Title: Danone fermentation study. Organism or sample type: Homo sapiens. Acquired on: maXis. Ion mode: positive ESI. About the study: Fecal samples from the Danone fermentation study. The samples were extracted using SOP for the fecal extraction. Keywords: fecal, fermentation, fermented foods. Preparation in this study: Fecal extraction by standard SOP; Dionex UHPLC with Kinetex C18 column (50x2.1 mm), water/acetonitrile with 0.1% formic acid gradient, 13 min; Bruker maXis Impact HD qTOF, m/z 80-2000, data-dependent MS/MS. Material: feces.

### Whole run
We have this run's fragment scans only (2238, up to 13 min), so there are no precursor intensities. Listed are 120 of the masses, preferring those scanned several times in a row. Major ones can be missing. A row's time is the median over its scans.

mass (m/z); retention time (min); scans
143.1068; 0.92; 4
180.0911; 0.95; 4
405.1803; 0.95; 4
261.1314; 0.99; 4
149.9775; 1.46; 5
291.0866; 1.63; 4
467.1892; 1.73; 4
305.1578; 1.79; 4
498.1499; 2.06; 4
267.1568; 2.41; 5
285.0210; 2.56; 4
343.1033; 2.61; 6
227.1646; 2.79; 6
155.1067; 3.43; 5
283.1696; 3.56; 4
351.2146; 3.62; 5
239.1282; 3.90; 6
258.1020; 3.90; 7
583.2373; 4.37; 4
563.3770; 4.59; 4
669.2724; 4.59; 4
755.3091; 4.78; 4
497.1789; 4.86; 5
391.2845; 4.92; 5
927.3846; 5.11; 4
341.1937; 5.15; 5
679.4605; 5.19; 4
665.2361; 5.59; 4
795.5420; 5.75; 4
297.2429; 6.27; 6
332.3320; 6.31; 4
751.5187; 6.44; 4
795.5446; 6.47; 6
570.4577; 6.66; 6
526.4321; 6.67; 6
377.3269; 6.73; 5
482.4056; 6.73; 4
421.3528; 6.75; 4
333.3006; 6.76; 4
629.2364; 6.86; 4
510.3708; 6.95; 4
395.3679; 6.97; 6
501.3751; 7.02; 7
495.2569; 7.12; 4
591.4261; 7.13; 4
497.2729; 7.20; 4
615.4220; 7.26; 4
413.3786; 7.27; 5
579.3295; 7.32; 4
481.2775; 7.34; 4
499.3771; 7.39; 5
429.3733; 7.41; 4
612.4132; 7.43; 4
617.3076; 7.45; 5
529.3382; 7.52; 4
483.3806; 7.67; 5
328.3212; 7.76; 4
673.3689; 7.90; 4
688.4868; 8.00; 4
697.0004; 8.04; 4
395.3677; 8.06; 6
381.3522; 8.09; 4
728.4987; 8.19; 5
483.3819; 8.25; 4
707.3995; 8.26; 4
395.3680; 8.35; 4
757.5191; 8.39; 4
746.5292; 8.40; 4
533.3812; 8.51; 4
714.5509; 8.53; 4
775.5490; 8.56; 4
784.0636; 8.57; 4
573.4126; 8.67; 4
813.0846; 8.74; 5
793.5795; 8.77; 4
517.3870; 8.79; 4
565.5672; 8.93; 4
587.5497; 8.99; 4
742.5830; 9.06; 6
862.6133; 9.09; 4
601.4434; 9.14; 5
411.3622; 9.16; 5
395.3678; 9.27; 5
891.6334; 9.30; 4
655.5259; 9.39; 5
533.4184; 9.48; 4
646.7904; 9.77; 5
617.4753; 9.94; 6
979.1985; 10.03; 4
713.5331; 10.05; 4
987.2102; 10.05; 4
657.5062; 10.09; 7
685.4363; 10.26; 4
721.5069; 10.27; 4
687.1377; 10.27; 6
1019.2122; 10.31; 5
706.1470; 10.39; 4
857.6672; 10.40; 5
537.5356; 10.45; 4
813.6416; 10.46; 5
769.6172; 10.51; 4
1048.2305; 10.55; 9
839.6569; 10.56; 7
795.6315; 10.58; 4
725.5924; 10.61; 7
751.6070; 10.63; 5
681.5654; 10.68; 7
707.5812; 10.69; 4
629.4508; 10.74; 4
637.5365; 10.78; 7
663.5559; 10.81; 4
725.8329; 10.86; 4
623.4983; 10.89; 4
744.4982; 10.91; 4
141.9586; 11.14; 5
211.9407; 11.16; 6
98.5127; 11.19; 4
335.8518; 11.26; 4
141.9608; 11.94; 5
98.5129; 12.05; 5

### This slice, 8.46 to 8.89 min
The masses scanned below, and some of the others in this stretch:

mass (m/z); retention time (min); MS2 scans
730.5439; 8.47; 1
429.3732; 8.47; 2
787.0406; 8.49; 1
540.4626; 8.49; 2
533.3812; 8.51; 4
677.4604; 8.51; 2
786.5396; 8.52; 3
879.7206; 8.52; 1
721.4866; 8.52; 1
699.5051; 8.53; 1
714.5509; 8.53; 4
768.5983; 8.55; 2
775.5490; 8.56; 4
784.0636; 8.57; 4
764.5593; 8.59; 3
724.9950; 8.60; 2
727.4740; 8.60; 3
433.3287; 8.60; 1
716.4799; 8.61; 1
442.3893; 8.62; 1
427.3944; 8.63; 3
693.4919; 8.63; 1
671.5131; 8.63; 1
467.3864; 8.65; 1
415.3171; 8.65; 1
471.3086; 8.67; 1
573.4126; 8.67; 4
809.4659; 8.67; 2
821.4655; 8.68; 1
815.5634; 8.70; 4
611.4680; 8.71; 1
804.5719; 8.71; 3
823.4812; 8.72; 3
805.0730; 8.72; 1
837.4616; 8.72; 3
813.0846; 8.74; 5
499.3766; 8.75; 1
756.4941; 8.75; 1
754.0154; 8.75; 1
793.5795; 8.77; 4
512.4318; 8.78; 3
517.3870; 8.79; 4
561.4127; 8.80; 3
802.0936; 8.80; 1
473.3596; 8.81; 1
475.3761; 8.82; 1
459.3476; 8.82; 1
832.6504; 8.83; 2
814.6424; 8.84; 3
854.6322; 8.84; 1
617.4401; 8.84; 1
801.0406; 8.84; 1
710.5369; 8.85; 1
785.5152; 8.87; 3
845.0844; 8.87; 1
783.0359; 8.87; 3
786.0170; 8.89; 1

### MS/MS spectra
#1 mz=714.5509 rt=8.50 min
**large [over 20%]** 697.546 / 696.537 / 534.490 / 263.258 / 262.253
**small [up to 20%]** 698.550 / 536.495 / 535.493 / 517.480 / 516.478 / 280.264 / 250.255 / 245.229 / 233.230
Tentatively the lipid HexCer 34:2;O3 (C40H75NO9, [M+H]+).
Peak formulas, by exact mass:
- 262.253: C18H32N+
- 280.264: C18H34NO+
- 516.478: C34H62NO2+
- 534.490: C34H64NO3+
- 696.537: C40H74NO8+
- 697.546: C40H75NO8+•

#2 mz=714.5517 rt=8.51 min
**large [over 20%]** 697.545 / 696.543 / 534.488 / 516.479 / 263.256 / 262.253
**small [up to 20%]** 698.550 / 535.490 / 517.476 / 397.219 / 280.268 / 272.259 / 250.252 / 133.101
Tentatively the lipid HexCer 34:2;O3 (C40H75NO9, [M+H]+).
Peak formulas, by exact mass:
- 133.101: C10H13+
- 250.252: C17H32N+
- 262.253: C18H32N+
- 272.259: C16H34NO2+
- 516.479: C34H62NO2+
- 517.476: C38H61+
- 534.488: C34H64NO3+
- 696.543: C40H74NO8+
- 697.545: C40H75NO8+•

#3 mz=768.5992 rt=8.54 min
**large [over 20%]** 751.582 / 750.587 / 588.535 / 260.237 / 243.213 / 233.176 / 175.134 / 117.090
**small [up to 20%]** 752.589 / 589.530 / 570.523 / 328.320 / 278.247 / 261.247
Tentatively the lipid HexCer 38:3;O3 (C44H81NO9, [M+H]+).
Peak formulas, by exact mass:
- 117.090: C6H13O2+
- 233.176: C15H23NO+•
- 260.237: C18H30N+
- 278.247: C18H32NO+
- 328.320: C20H42NO2+
- 570.523: C38H68NO2+
- 588.535: C38H70NO3+
- 750.587: C44H80NO8+

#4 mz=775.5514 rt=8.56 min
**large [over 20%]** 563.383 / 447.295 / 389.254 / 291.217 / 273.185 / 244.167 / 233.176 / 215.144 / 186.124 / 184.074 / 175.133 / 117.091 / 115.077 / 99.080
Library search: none. No confident formula. Fragments with one fitting formula: 99.080 C6H11O+.

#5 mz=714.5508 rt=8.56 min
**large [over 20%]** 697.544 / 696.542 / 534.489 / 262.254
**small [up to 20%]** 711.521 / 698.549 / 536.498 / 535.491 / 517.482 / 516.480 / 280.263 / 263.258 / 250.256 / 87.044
Composition C40H76NO9+; not identified further. Likely class: Sphingolipids.
Peak formulas, by exact mass:
- 87.044: C4H7O2+
- 280.263: C18H34NO+
- 516.480: C34H62NO2+
- 517.482: C31H65O5+
- 534.489: C34H64NO3+
- 696.542: C40H74NO8+
- 697.544: C40H75NO8+•

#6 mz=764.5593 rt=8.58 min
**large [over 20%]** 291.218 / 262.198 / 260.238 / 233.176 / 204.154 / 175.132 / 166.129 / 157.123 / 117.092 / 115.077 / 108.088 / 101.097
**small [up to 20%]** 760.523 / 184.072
Tentatively the lipid PC 36:4 (C44H80NO8P, [M+H-H2O]+). A better scan would help confirm this.
Peak formulas, by exact mass:
- 101.097: C6H13O+
- 117.092: C6H13O2+
- 157.123: C9H17O2+
- 175.132: C9H19O3+
- 184.072: C5H15NO4P+
- 233.176: C15H23NO+•
- 260.238: C18H30N+
- 291.218: C18H29NO2+•

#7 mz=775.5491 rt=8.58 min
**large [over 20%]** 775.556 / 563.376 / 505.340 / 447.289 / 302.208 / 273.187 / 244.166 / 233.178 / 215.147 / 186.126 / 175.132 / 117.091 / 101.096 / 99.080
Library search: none. No confident formula. Fragments with one fitting formula: 101.096 C6H13O+, 99.080 C6H11O+.

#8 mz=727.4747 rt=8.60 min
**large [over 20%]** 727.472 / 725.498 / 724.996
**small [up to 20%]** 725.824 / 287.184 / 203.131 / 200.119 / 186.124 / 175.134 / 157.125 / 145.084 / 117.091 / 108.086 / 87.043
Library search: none. No confident formula. Fragments with one fitting formula: 117.091 C6H13O2+, 87.043 C4H7O2+.

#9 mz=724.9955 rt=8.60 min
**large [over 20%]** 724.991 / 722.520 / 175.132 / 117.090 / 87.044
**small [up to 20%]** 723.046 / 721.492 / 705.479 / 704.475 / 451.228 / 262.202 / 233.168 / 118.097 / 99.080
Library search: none. No confident formula. Fragments with one fitting formula: 118.097 C4H12N3O+, 87.044 C4H7O2+.

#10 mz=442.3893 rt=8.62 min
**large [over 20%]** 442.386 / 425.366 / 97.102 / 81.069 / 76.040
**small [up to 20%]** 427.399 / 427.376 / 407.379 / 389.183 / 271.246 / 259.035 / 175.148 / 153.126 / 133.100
Composition C26H52NO4+; not identified further.

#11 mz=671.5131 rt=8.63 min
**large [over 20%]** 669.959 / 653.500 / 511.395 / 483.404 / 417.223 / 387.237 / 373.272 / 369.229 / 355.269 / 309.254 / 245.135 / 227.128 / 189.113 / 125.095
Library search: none. No confident formula. Losses from the precursor: H2O to 653.500.

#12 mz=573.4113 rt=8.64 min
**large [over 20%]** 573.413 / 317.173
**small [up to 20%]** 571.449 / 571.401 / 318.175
Tentative composition C35H57O6+. A better scan would help confirm this.
Peak formulas, by exact mass:
- 317.173: C19H25O4+
- 573.413: C35H57O6+ precursor

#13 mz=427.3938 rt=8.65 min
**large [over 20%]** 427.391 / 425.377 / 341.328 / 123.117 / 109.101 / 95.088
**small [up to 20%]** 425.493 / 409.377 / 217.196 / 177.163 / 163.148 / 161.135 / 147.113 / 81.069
Composition C30H51O+; not identified further.

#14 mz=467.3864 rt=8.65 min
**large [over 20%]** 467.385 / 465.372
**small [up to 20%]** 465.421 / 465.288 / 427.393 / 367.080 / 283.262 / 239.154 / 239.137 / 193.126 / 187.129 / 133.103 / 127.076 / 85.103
Composition C30H52NaO2+; not identified further. This ion alone may not settle the call.

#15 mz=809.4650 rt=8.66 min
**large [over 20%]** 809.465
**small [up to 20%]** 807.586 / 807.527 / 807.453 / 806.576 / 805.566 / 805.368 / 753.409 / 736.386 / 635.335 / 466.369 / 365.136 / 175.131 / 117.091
Tentative composition C43H69O14+. A better scan would help confirm this.

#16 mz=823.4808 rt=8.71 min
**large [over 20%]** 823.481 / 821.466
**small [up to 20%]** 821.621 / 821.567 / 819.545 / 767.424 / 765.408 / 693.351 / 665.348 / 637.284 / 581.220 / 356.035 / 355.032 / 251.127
Tentative composition C42H72NaO14+. A better scan would help confirm this.

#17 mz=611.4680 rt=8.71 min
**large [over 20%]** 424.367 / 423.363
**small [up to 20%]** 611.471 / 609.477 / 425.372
Likely formula C39H62O5 ([M+H]+, ion C39H63O5+).
Peak formulas, by exact mass:
- 423.363: C30H47O+
- 611.471: C39H63O5+ precursor

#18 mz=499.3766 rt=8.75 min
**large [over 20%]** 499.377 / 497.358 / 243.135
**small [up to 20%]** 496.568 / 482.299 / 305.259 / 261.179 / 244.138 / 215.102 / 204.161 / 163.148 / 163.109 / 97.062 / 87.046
Tentative composition C30H52NaO4+.

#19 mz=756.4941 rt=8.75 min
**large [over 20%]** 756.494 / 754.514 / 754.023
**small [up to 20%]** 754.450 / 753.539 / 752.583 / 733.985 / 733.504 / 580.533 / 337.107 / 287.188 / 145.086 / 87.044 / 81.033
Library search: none. No confident formula. Fragments with one fitting formula: 145.086 C7H13O3+, 87.044 C4H7O2+.

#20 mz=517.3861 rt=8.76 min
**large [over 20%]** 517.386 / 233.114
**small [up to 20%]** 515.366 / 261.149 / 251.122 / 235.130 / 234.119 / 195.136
Likely formula C30H54O5 ([M+Na]+, ion C30H54NaO5+).
Peak formulas, by exact mass:
- 233.114: C12H18NaO3+
- 235.130: C12H20NaO3+
- 261.149: C16H21O3+
- 517.386: C30H54NaO5+ precursor

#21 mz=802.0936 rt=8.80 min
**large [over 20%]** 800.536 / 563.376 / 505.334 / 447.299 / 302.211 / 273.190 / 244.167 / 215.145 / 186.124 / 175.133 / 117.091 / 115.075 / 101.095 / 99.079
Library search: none. No confident formula. Fragments with one fitting formula: 117.091 C6H13O2+, 115.075 C6H11O2+.

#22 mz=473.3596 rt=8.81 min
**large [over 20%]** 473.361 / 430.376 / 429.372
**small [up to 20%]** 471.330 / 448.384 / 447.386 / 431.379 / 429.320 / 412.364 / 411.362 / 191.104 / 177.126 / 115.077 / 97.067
Tentative composition C30H49O4+. A better scan would help confirm this.
Peak formulas, by exact mass:
- 177.126: C12H17O+
- 411.362: C29H47O+
- 429.372: C29H49O2+
- 473.361: C30H49O4+ precursor

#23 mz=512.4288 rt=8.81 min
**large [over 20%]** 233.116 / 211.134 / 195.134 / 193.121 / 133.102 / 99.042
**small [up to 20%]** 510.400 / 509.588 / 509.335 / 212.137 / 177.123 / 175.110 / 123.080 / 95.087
Comes out with scan 20, and the two masses fit one molecule, C30H54O5, as [M+Na]+ there and [M+NH4]+ here. Going by this scan only: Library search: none. No confident formula. Fragments with one fitting formula: 133.102 C10H13+, 123.080 C8H11O+.

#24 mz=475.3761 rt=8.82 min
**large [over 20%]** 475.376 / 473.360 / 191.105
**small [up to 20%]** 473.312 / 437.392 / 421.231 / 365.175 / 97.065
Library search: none. Candidate ion formulas, none certain: C30H51O4+ 0.23.

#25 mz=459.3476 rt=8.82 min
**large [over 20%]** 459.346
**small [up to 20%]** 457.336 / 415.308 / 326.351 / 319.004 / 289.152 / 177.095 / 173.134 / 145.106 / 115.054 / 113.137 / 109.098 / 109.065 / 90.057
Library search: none. No confident formula. Fragments with one fitting formula: 115.054 C9H7+, 109.065 C7H9O+.

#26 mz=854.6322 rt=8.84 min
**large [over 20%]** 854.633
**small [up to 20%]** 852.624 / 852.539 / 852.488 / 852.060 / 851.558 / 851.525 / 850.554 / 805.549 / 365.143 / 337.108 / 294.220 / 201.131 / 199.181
Tentative composition C46H89NNaO11+. This ion alone may not settle the call.

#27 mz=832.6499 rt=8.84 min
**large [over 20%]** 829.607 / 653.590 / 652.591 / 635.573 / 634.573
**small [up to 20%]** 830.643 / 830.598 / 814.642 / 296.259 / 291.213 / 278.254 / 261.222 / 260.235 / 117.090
Tentative composition C46H90NO11+.

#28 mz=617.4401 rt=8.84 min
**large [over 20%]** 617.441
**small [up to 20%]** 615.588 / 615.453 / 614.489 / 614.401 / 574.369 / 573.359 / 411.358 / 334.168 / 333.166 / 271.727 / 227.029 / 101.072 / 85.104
Tentative composition C35H62NaO7+. A better scan would help confirm this.

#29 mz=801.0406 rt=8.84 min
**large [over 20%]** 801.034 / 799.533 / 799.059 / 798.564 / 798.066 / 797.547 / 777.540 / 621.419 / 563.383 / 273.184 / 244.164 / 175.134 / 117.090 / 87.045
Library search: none. No confident formula. Fragments with one fitting formula: 87.045 C4H7O2+.

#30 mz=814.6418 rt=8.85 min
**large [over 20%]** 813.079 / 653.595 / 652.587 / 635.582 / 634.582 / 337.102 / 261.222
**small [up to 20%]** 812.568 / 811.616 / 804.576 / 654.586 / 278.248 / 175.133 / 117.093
Likely the lipid HexCer 40:2;O4 (C46H87NO10, [M+H]+).
Peak formulas, by exact mass:
- 175.133: C9H19O3+
- 261.222: C18H29O+
- 278.248: C18H32NO+
- 652.587: C40H78NO5+

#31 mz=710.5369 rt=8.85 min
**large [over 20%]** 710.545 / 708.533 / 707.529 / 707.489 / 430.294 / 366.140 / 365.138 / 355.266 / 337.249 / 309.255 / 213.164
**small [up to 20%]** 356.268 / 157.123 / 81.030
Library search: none. No confident formula.

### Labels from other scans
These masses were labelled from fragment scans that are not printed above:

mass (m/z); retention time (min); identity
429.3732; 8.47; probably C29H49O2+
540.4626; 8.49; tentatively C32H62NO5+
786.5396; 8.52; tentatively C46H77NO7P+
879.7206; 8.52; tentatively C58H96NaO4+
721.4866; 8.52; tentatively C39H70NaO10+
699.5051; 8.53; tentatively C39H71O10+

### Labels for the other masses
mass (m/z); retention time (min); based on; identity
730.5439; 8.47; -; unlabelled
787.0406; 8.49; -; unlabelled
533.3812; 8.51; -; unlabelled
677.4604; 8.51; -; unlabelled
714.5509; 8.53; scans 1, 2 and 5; tentatively HexCer 34:2;O3, C40H75NO9 [M+H]+
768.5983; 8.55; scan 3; tentatively HexCer 38:3;O3, C44H81NO9 [M+H]+
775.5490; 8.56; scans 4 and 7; unlabelled
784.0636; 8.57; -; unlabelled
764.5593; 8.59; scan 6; tentatively PC 36:4, C44H80NO8P [M+H-H2O]+
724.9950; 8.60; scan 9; unlabelled
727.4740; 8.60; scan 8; unlabelled
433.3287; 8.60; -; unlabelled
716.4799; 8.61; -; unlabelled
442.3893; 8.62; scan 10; probably C26H52NO4+
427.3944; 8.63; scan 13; probably C30H51O+
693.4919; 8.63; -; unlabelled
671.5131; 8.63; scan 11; unlabelled
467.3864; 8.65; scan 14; probably C30H52NaO2+
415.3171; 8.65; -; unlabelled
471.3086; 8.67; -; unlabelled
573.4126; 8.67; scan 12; tentatively C35H57O6+
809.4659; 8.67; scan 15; tentatively C43H69O14+
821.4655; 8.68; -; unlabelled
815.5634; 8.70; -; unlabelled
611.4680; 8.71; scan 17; probably C39H62O5 [M+H]+
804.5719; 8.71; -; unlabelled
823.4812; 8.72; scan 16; tentatively C42H72NaO14+
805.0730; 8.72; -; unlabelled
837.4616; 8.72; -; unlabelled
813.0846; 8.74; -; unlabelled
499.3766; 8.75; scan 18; tentatively C30H52NaO4+
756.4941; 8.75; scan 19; unlabelled
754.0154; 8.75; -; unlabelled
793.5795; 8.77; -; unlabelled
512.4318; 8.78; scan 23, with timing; probably [M+NH4]+ of the molecule that gives 517.3870 (C30H54O5)
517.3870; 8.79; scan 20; probably C30H54O5 [M+Na]+
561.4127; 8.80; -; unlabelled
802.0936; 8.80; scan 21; unlabelled
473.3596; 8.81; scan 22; tentatively C30H49O4+
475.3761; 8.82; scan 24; unlabelled
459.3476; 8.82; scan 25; unlabelled
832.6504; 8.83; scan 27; tentatively C46H90NO11+
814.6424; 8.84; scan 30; likely HexCer 40:2;O4, C46H87NO10 [M+H]+
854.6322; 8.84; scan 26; tentatively C46H89NNaO11+
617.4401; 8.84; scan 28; tentatively C35H62NaO7+
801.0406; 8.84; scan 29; unlabelled
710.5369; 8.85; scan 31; unlabelled
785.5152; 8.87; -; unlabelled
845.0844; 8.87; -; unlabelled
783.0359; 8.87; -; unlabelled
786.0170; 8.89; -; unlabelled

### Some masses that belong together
- At 8.79 min, 2 masses probably come from one molecule, C30H54O5: 517.3870 [M+Na]+ and 512.4318 [M+NH4]+.